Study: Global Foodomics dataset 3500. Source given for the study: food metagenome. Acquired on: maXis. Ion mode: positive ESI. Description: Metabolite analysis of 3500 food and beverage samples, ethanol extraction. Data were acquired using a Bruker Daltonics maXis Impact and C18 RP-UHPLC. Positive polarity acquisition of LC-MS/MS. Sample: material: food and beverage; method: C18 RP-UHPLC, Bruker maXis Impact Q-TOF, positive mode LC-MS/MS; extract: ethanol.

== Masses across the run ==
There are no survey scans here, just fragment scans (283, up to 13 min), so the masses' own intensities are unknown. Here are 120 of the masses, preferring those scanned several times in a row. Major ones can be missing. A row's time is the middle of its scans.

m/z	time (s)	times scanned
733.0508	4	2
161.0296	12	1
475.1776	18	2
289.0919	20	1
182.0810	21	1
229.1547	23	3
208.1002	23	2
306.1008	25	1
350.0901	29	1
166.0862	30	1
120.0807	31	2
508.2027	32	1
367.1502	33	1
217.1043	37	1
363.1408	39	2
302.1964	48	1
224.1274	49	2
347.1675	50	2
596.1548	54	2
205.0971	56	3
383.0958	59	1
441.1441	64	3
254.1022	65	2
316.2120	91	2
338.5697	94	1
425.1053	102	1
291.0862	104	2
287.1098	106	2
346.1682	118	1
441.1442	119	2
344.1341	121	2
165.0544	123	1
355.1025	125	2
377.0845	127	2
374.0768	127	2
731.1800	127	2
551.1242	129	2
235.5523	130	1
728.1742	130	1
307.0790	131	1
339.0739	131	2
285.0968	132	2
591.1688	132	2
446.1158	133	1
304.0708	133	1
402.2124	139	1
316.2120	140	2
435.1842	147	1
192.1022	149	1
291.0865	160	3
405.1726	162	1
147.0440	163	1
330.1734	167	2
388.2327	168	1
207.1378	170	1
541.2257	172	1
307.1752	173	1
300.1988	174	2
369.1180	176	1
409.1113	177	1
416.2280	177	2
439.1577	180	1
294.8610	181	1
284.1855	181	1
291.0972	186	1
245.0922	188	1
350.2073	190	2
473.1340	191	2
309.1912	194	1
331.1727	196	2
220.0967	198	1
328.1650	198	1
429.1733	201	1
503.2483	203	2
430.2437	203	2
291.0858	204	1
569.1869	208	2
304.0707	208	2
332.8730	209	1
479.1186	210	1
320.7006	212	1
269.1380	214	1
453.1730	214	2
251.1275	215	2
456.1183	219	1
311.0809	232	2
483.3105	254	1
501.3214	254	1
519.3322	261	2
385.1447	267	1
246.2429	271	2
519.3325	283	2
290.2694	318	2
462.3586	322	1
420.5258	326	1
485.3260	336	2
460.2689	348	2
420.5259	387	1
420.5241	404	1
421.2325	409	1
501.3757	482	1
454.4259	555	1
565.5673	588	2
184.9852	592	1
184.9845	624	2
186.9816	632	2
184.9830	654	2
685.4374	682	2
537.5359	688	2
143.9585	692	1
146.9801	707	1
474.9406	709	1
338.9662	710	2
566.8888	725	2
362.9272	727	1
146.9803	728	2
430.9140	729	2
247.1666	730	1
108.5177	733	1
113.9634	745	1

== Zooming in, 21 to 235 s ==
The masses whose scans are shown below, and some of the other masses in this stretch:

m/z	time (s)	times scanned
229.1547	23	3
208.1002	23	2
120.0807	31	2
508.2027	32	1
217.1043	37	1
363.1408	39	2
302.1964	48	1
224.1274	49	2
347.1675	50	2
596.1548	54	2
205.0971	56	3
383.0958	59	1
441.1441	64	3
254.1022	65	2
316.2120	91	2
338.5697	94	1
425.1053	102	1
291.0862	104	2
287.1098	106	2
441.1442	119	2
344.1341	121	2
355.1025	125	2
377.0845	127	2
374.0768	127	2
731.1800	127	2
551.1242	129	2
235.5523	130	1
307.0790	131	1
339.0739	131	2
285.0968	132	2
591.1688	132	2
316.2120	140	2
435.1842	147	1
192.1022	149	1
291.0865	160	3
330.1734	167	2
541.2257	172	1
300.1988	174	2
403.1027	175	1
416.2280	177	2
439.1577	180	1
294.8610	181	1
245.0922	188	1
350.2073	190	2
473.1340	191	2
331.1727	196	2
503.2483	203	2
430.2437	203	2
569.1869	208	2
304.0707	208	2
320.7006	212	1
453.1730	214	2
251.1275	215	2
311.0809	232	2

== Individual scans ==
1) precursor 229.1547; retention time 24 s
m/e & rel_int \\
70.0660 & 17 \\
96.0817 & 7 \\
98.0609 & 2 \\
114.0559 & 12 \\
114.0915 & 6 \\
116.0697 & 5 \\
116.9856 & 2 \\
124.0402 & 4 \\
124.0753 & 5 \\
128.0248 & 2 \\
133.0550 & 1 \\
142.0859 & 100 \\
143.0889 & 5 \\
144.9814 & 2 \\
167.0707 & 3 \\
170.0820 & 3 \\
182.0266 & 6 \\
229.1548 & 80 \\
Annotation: Tentatively Tmap, CC(C(=O)N1CCCC1C(=O)[O-])[N+](C)(C)C (C11H21N2O3, [M]+). This scan alone may not settle the call. Confidence 0.60.
Possible structures for C11H20N2O3 [M]+ (probability):
  Tmap, CC(C(=O)N1CCCC1C(=O)[O-])[N+](C)(C)C: 0.60
  none of these: 0.40
Peak formulas, by exact mass:
  229.1548 = precursor
  142.0859 = C7H12NO2+
  124.0753 = C7H10NO+
  116.0697 = C5H10NO2+
  114.0915 = C6H12NO+
  70.0660 = C4H8N+

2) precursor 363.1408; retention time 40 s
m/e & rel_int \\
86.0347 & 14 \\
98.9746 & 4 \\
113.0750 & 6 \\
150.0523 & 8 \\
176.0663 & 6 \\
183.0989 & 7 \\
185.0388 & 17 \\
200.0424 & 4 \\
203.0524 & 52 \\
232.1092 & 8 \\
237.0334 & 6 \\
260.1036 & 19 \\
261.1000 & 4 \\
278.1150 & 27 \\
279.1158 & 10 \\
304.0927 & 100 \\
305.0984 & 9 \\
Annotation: No formula scored well. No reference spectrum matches.

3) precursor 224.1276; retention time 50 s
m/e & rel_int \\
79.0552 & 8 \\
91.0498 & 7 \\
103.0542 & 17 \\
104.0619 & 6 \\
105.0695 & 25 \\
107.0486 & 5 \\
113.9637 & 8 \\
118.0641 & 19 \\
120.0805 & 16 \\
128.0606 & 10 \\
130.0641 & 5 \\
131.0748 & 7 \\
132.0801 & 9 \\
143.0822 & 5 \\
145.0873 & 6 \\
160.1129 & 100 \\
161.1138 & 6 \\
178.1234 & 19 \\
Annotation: By mass alone: 132.0801 C9H10N+, 120.0805 C8H10N+, 105.0695 C8H9+, 103.0542 C8H7+. No formula scored well. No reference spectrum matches.

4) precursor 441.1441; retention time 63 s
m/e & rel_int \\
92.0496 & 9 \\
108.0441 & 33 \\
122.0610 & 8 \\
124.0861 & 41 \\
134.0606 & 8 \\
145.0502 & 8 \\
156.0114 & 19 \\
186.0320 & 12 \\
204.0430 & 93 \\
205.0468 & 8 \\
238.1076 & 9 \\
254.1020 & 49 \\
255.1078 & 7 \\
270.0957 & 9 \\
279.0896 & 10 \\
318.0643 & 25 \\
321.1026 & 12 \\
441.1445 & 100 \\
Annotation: [M+H]+ of C18H24N4O7S, probably Cc1cc(C)nc(NS(=O)(=O)c2ccc(NC3OC(CO)C(O)C(O)C3O)cc2)n1. Confidence 0.76. Likely class: Benzene and substituted derivatives.
Possible structures for C18H24N4O7S [M+H]+ (probability):
  Cc1cc(C)nc(NS(=O)(=O)c2ccc(NC3OC(CO)C(O)C(O)C3O)cc2)n1: 0.76
  none of these: 0.24
Peak formulas, by exact mass:
  441.1445 = precursor
  321.1026 = C16H19NO4S+•
  318.0643 = C12H16NO7S+
  254.1020 = C12H16NO5+
  238.1076 = C12H16NO4+
  204.0430 = C6H10N3O3S+
  156.0114 = C6H6NO2S+
  134.0606 = C8H8NO+
  124.0861 = C6H10N3+
  108.0441 = C6H6NO+
  92.0496 = C6H6N+

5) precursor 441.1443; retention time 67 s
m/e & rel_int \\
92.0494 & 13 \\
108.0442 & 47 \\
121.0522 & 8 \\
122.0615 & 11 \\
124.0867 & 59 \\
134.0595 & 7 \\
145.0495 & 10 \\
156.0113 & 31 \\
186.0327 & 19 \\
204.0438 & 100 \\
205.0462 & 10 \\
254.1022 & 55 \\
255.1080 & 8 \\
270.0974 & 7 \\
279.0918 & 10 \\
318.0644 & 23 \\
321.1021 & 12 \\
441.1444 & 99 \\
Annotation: [M+H]+ of C18H24N4O7S, probably Cc1cc(C)nc(NS(=O)(=O)c2ccc(NC3OC(CO)C(O)C(O)C3O)cc2)n1. Confidence 0.77. Likely class: Benzene and substituted derivatives.
Possible structures for C18H24N4O7S [M+H]+ (probability):
  Cc1cc(C)nc(NS(=O)(=O)c2ccc(NC3OC(CO)C(O)C(O)C3O)cc2)n1: 0.77
  none of these: 0.23
Peak formulas, by exact mass:
  441.1444 = precursor
  321.1021 = C14H17N4O3S+
  318.0644 = C12H16NO7S+
  270.0974 = C12H16NO6+
  254.1022 = C12H16NO5+
  156.0113 = C6H6NO2S+
  145.0495 = C6H9O4+
  134.0595 = C8H8NO+
  124.0867 = C6H10N3+
  108.0442 = C6H6NO+
  92.0494 = C6H6N+

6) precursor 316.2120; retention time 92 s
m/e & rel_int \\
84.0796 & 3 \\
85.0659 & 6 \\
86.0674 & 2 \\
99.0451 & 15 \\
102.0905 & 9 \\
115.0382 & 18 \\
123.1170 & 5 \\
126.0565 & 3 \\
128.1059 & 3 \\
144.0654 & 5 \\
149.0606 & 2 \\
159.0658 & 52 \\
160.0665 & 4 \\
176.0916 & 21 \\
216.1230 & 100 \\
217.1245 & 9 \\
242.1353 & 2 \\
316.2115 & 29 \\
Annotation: Tentatively COC(=O)CCC(=O)OCCN1C(C)(C)CC(O)CC1(C)C (C16H29NO5, [M+H]+). Confidence 0.65.
Possible structures for C16H29NO5 [M+H]+ (probability):
  COC(=O)CCC(=O)OCCN1C(C)(C)CC(O)CC1(C)C: 0.65
  C=C(CC(=O)OC)OOCCN1C(C)(C)CC(O)CC1(C)C: 0.06
  COC(=O)CCC(=O)OCCN1C(C)(C)CCC(O)C1(C)C: 0.03
  none of these: 0.26
Peak formulas, by exact mass:
  316.2115 = precursor
  216.1230 = C10H18NO4+
  176.0916 = C7H14NO4+
  159.0658 = C7H11O4+
  144.0654 = C6H10NO3+
  123.1170 = C9H15+
  115.0382 = C5H7O3+
  102.0905 = C5H12NO+

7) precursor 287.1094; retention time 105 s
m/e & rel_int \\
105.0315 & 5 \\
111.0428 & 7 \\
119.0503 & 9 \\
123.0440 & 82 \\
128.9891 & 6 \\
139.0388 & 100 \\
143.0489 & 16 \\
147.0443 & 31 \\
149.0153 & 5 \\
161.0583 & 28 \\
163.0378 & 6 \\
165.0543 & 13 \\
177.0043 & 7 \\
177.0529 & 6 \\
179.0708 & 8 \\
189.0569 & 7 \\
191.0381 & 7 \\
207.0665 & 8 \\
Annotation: By mass alone: 123.0440 C7H7O2+. No formula scored well. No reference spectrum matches.

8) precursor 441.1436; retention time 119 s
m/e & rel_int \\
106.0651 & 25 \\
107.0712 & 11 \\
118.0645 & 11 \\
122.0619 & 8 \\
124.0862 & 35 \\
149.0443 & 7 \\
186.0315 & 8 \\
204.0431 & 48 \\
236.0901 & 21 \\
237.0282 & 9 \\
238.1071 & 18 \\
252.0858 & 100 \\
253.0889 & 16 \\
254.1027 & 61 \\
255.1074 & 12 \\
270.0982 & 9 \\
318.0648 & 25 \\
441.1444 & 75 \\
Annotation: By mass alone: 149.0443 C5H9O5+, 124.0862 C6H10N3+, 118.0645 C8H8N+, 106.0651 C7H8N+. Candidate ion formulas, none certain: C18H25N4O7S+ 0.23. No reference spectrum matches.

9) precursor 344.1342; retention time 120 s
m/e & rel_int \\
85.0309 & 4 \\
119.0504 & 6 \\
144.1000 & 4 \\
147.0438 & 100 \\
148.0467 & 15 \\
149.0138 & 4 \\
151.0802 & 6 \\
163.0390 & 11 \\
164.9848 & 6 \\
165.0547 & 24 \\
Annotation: Tentatively Coumaroyl Hexoside, O=C(C=Cc1ccc(O)cc1)OC1OC(CO)C(O)C(O)C1O or a related isomer (C15H18O8, [M+NH4]+). Confidence 0.56. Likely class: Cinnamic acids and derivatives.
Peak formulas, by exact mass:
  165.0547 = C9H9O3+
  163.0390 = C9H7O3+
  147.0438 = C9H7O2+

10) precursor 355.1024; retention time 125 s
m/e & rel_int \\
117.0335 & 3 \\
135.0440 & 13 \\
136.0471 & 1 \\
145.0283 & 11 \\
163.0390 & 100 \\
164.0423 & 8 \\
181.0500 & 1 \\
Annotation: Level 2: Chlorogenic Acid | C16H18O9 | [M+H]+ | O=C(C=Cc1ccc(O)c(O)c1)OC1CC(O)(C(=O)O)CC(O)C1O Ambiguous: Cryptochlorogenic acid (O=C(C=Cc1ccc(O)c(O)c1)OC1C(O)CC(O)(C(=O)O)CC1O) fits too. Class: Organic oxygen compounds / Organooxygen compounds.
Peak formulas, by exact mass:
  163.0390 = C9H7O3+
  145.0283 = C9H5O2+
  135.0440 = C8H7O2+
  117.0335 = C8H5O+

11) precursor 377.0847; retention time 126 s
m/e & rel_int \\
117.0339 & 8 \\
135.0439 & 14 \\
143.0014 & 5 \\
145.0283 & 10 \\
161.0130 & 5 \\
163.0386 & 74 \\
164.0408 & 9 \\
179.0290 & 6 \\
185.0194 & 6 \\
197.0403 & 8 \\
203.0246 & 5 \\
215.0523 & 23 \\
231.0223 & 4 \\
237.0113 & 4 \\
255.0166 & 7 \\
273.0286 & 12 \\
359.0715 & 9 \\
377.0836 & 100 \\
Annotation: Elutes with scan 10, and together they fit one molecule, C16H18O9, as [M+H]+ there and [M+Na]+ here. Tentatively Chlorogenic Acid, O=C(C=Cc1ccc(O)c(O)c1)OC1CC(O)(C(=O)O)CC(O)C1O (C16H18O9, [M+Na]+). Confidence 0.55.
Possible structures for C16H18O9 [M+Na]+ (probability):
  Chlorogenic Acid, O=C(C=Cc1ccc(O)c(O)c1)OC1CC(O)(C(=O)O)CC(O)C1O: 0.55
  Cryptochlorogenic acid, O=C(C=Cc1ccc(O)c(O)c1)OC1C(O)CC(O)(C(=O)O)CC1O: 0.13
  1-Caffeoylquinic acid, O=C(C=Cc1ccc(O)c(O)c1)OC1(C(=O)O)CC(O)C(O)C(O)C1: 0.05
  none of these: 0.27
Peak formulas, by exact mass:
  377.0836 = precursor
  215.0523 = C7H12NaO6+
  163.0386 = C9H7O3+
  145.0283 = C9H5O2+
  135.0439 = C8H7O2+
  117.0339 = C8H5O+

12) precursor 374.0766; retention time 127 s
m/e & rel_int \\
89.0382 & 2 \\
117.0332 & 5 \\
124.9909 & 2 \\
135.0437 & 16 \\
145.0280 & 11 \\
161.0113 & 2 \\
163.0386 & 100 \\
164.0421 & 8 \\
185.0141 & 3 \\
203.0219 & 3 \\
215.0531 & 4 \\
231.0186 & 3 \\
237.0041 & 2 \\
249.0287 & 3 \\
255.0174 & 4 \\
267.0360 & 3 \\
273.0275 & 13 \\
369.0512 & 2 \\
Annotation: No formula scored well. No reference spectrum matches.

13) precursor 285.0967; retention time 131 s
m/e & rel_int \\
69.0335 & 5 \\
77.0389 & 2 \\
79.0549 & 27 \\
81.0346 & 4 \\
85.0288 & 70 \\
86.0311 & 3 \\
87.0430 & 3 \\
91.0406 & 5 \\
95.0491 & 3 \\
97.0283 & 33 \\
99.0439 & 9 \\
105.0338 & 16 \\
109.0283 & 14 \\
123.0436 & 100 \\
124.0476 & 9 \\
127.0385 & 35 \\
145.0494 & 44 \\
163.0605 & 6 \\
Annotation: [M+H]+ of C13H16O7; probably Benzoyl-beta-D-glucoside, O=C(OC1OC(CO)C(O)C(O)C1O)c1ccccc1 or a near isomer. Confidence 0.74. Likely class: Organooxygen compounds.
Peak formulas, by exact mass:
  163.0605 = C6H11O5+
  145.0494 = C6H9O4+
  127.0385 = C6H7O3+
  123.0436 = C7H7O2+
  109.0283 = C6H5O2+
  105.0338 = C7H5O+
  99.0439 = C5H7O2+
  97.0283 = C5H5O2+
  85.0288 = C4H5O2+
  79.0549 = C6H7+
  69.0335 = C4H5O+

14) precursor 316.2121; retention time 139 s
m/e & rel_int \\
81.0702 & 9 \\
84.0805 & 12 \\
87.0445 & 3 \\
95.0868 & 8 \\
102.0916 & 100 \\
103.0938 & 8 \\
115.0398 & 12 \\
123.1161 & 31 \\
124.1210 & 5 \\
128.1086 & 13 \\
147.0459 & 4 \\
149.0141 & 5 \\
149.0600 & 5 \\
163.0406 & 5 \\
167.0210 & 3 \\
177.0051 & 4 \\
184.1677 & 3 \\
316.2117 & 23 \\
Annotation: Ion C16H30NO5+, likely [M+H]+ of C16H29NO5; structure open. Confidence 0.87. Likely class: Fatty Acyls.
Possible structures for C16H29NO5 [M+H]+ (probability):
  COC(=O)CCC(=O)OCCN1C(C)(C)CC(O)CC1(C)C: 0.21
  COC(=O)CCC(=O)OC1CC(C)(C)N(CCO)C(C)(C)C1 (in silico): 0.06
  none of these: 0.73
Peak formulas, by exact mass:
  316.2117 = precursor
  149.0600 = C9H9O2+
  123.1161 = C9H15+
  115.0398 = C5H7O3+
  102.0916 = C5H12NO+
  84.0805 = C5H10N+
  81.0702 = C6H9+

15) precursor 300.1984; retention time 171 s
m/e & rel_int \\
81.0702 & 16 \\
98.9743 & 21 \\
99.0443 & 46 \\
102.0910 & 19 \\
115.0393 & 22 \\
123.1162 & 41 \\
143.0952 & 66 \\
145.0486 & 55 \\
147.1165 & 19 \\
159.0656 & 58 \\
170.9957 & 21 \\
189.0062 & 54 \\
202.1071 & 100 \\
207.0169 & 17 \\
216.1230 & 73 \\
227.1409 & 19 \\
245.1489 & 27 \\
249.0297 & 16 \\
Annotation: By mass alone: 123.1162 C9H15+, 102.0910 C5H12NO+, 99.0443 C5H7O2+, 81.0702 C6H9+. No formula scored well. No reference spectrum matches.

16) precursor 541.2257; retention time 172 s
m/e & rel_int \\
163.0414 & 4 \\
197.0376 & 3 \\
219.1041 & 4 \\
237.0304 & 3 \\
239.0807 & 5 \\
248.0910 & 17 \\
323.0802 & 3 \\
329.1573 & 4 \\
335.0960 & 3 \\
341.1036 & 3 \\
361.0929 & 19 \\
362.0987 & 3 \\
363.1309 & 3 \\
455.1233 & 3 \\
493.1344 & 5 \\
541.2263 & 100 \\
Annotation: Ion formula C24H38NaO12+; adduct and structure open. This scan alone may not settle the call.

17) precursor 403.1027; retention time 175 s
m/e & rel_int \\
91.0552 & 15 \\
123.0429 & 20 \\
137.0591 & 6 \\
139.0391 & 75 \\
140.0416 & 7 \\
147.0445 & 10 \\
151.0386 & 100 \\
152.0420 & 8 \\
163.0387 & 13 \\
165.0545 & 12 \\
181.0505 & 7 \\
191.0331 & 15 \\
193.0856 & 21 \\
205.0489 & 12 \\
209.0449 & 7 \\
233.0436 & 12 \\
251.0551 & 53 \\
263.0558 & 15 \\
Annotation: Ion C20H19O9+, likely [M+H]+ of C20H18O9; structure open. Confidence 0.88.
Possible structures for C20H18O9 [M+H]+ (probability):
  O=C1COC(Cc2c(O)cc(O)c3c2OC(c2ccc(O)c(O)c2)C(O)C3)=C1O: 0.43
  O=C1COC(Cc2c(O)cc3c(c2O)CC(O)C(c2ccc(O)c(O)c2)O3)=C1O: 0.18
  none of these: 0.39
Peak formulas, by exact mass:
  263.0558 = C13H11O6+
  251.0551 = C12H11O6+
  233.0436 = C12H9O5+
  209.0449 = C10H9O5+
  205.0489 = C11H9O4+
  193.0856 = C11H13O3+
  191.0331 = C10H7O4+
  165.0545 = C9H9O3+
  163.0387 = C9H7O3+
  151.0386 = C8H7O3+
  147.0445 = C9H7O2+
  139.0391 = C7H7O3+
  137.0591 = C8H9O2+

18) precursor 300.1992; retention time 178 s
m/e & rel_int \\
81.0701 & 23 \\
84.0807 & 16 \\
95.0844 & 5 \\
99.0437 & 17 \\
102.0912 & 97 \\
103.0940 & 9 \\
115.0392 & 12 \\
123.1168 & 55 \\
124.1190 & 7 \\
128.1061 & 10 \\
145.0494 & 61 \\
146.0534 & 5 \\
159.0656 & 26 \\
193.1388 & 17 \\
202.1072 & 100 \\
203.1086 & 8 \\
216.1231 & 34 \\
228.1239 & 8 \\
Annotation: Reads as magnesium adduct ion (MgC12H31NO4Na+). Confidence 0.56.

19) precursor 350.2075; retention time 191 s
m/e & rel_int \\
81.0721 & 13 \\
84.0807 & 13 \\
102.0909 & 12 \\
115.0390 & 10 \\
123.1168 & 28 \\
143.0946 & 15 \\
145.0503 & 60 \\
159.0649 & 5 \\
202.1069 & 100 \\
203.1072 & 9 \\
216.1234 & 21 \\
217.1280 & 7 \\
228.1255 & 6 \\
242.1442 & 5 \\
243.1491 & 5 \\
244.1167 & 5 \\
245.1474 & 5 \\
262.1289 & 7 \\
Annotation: By mass alone: 123.1168 C9H15+, 115.0390 C5H7O3+, 102.0909 C5H12NO+, 84.0807 C5H10N+. No formula scored well. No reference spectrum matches.

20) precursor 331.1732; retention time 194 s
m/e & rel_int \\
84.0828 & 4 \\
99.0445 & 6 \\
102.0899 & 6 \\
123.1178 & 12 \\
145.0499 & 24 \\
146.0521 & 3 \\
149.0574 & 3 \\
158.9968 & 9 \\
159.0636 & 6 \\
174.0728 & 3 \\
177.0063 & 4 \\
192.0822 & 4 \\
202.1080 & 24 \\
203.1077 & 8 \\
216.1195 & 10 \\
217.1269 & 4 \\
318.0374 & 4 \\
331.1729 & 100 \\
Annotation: Ion formula C14H28NaO7+; adduct and structure open. This ion alone may not settle the call.

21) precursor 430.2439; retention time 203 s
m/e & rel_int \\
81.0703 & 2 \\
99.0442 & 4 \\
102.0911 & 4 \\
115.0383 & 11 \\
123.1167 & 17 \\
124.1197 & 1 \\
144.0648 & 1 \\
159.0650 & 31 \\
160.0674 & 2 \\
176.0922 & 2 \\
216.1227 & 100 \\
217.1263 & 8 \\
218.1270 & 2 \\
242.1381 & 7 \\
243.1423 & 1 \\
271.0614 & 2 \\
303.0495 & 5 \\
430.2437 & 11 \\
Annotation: [M+H]+ of C21H35NO8, probably COC(=O)CCC(=O)OCCN1C(C)(C)CC(OC(=O)CCC(=O)OC)CC1(C)C. Confidence 0.78. Likely class: Carboxylic acids and derivatives.
Possible structures for C21H35NO8 [M+H]+ (probability):
  COC(=O)CCC(=O)OCCN1C(C)(C)CC(OC(=O)CCC(=O)OC)CC1(C)C: 0.78
  none of these: 0.22
Peak formulas, by exact mass:
  430.2437 = precursor
  242.1381 = C12H20NO4+
  216.1227 = C10H18NO4+
  159.0650 = C7H11O4+
  123.1167 = C9H15+
  115.0383 = C5H7O3+
  102.0911 = C5H12NO+

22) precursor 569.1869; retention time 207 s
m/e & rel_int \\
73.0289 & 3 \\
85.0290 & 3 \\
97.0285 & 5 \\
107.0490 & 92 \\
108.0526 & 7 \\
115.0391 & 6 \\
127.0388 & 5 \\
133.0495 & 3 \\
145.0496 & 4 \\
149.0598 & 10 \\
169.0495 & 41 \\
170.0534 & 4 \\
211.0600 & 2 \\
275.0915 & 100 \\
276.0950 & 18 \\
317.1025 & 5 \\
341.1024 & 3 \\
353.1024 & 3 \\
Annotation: Ion C26H33O14+, likely [M+H]+ of C26H32O14; structure open. Confidence 1.00. Likely class: Flavonoids.
Peak formulas, by exact mass:
  317.1025 = C17H17O6+
  275.0915 = C15H15O5+
  169.0495 = C8H9O4+
  149.0598 = C9H9O2+
  127.0388 = C6H7O3+
  115.0391 = C5H7O3+
  107.0490 = C7H7O+
  97.0285 = C5H5O2+

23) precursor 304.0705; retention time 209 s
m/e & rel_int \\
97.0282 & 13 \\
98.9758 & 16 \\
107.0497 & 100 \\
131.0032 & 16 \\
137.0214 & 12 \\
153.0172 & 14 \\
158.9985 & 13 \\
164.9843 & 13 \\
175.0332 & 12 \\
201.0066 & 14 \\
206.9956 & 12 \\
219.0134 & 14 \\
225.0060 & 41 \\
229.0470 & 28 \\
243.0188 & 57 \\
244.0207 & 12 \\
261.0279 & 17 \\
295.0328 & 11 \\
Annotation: Reads as calcium adduct ion (CaC10H18NO7+). Confidence 0.62.

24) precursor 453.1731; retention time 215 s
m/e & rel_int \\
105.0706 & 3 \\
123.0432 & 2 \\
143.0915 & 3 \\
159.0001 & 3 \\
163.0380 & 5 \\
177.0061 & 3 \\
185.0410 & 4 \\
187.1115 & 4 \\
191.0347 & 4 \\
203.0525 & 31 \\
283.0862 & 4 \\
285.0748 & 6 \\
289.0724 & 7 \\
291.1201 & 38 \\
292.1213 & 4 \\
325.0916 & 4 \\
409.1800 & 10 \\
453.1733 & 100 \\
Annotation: Tentative composition C20H30NaO10+. Confidence 0.66.
Peak formulas, by exact mass:
  453.1733 = precursor
  325.0916 = C15H17O8+
  291.1201 = C14H20NaO5+
  203.0525 = C6H12NaO6+
  187.1115 = C13H15O+
  185.0410 = C6H10NaO5+
  163.0380 = C9H7O3+
  123.0432 = C7H7O2+
  105.0706 = C8H9+

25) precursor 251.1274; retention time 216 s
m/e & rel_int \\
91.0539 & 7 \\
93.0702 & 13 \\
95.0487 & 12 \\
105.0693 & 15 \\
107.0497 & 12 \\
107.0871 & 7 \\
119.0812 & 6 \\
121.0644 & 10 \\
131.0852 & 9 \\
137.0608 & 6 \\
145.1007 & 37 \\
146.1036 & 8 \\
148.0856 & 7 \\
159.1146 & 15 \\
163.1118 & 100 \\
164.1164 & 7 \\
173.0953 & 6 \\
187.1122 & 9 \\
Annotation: Ion C14H19O4+, likely [M+H]+ of C14H18O4; structure open. Confidence 0.73.
Peak formulas, by exact mass:
  187.1122 = C13H15O+
  173.0953 = C12H13O+
  163.1118 = C11H15O+
  145.1007 = C11H13+
  131.0852 = C10H11+
  121.0644 = C8H9O+
  107.0497 = C7H7O+
  105.0693 = C8H9+
  95.0487 = C6H7O+
  93.0702 = C7H9+
  91.0539 = C7H7+

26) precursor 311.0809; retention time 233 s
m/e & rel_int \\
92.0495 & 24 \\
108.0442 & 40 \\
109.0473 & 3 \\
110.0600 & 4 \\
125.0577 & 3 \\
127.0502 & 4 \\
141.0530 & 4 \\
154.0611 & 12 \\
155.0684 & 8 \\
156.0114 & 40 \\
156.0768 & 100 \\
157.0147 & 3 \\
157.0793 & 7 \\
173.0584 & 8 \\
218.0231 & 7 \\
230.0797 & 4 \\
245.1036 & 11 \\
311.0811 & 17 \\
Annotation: [M+H]+ of C12H14N4O4S, probably Sulfadimethoxine, COc1cc(NS(=O)(=O)c2ccc(N)cc2)nc(OC)n1. Confidence 0.79. Likely class: Benzene and substituted derivatives.
Possible structures for C12H14N4O4S [M+H]+ (probability):
  Sulfadimethoxine, COc1cc(NS(=O)(=O)c2ccc(N)cc2)nc(OC)n1: 0.79
  sulphamoprine, COc1cc(OC)nc(NS(=O)(=O)c2ccc(N)cc2)n1: 0.09
  Sulfadoxine, COc1ncnc(NS(=O)(=O)c2ccc(N)cc2)c1OC: 0.05
  none of these: 0.07
Peak formulas, by exact mass:
  311.0811 = precursor
  245.1036 = C12H13N4O2+
  218.0231 = C6H8N3O4S+
  156.0768 = C6H10N3O2+
  156.0114 = C6H6NO2S+
  154.0611 = C6H8N3O2+
  108.0442 = C6H6NO+
  92.0495 = C6H6N+

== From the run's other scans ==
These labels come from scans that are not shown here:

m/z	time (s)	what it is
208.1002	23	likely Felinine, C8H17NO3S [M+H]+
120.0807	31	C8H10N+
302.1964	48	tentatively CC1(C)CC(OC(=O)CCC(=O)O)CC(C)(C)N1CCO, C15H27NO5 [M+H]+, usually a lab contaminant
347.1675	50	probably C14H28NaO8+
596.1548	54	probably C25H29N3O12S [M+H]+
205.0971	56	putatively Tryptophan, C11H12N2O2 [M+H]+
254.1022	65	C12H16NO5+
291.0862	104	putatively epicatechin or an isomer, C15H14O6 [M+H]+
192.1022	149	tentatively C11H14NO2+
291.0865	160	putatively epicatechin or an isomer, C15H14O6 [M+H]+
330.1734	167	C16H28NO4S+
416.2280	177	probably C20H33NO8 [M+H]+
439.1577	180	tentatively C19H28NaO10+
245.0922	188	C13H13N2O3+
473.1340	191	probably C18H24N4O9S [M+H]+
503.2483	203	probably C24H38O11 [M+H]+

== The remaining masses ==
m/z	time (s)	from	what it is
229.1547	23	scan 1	tentatively Tmap, C11H21N2O3 [M]+
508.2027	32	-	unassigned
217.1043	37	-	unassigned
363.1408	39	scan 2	unassigned
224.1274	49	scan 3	unassigned
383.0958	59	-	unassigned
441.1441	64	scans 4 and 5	likely Cc1cc(C)nc(NS(=O)(=O)c2ccc(NC3OC(CO)C(O)C(O)C3O)cc2)n1, C18H24N4O7S [M+H]+
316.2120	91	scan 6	tentatively COC(=O)CCC(=O)OCCN1C(C)(C)CC(O)CC1(C)C, C16H29NO5 [M+H]+, usually a lab contaminant
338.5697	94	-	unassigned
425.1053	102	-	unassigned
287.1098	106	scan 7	unassigned
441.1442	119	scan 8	unassigned
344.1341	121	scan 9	tentatively Coumaroyl Hexoside or an isomer, C15H18O8 [M+NH4]+
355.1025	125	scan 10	putatively Chlorogenic Acid or an isomer, C16H18O9 [M+H]+
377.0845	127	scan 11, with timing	probably [M+Na]+ of the molecule that gives 355.1025 (putatively Chlorogenic Acid or an isomer)
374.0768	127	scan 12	unassigned
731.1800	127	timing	probably [2M+Na]+ of the molecule that gives 355.1025 (putatively Chlorogenic Acid or an isomer)
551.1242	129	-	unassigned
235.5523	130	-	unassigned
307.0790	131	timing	probably [M+Na]+ of the molecule that gives 285.0968 (likely Benzoyl-beta-D-glucoside or an isomer)
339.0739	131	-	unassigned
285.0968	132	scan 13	likely Benzoyl-beta-D-glucoside or an isomer, C13H16O7 [M+H]+
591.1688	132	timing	probably [2M+Na]+ of the molecule that gives 285.0968 (likely Benzoyl-beta-D-glucoside or an isomer)
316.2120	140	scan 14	probably C16H29NO5 [M+H]+
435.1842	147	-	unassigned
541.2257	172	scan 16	probably C24H38NaO12+
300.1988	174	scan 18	probably a magnesium adduct ion
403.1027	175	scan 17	probably C20H18O9 [M+H]+
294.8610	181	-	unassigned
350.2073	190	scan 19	unassigned
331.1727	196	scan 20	probably C14H28NaO7+
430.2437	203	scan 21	likely COC(=O)CCC(=O)OCCN1C(C)(C)CC(OC(=O)CCC(=O)OC)CC1(C)C, C21H35NO8 [M+H]+, usually a lab contaminant
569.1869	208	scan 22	probably C26H32O14 [M+H]+
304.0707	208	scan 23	probably a calcium adduct ion
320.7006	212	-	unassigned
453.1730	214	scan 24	tentatively C20H30NaO10+
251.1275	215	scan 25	probably C14H18O4 [M+H]+
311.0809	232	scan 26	likely Sulfadimethoxine, C12H14N4O4S [M+H]+, often an added standard

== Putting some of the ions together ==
- At 125 s, 3 masses probably come from one molecule, putatively Chlorogenic Acid or an isomer (C16H18O9): 355.1025 [M+H]+, 377.0845 [M+Na]+ and 731.1800 [2M+Na]+.
- At 132 s, 3 masses probably come from one molecule, likely Benzoyl-beta-D-glucoside or an isomer (C13H16O7): 285.0968 [M+H]+, 307.0790 [M+Na]+ and 591.1688 [2M+Na]+.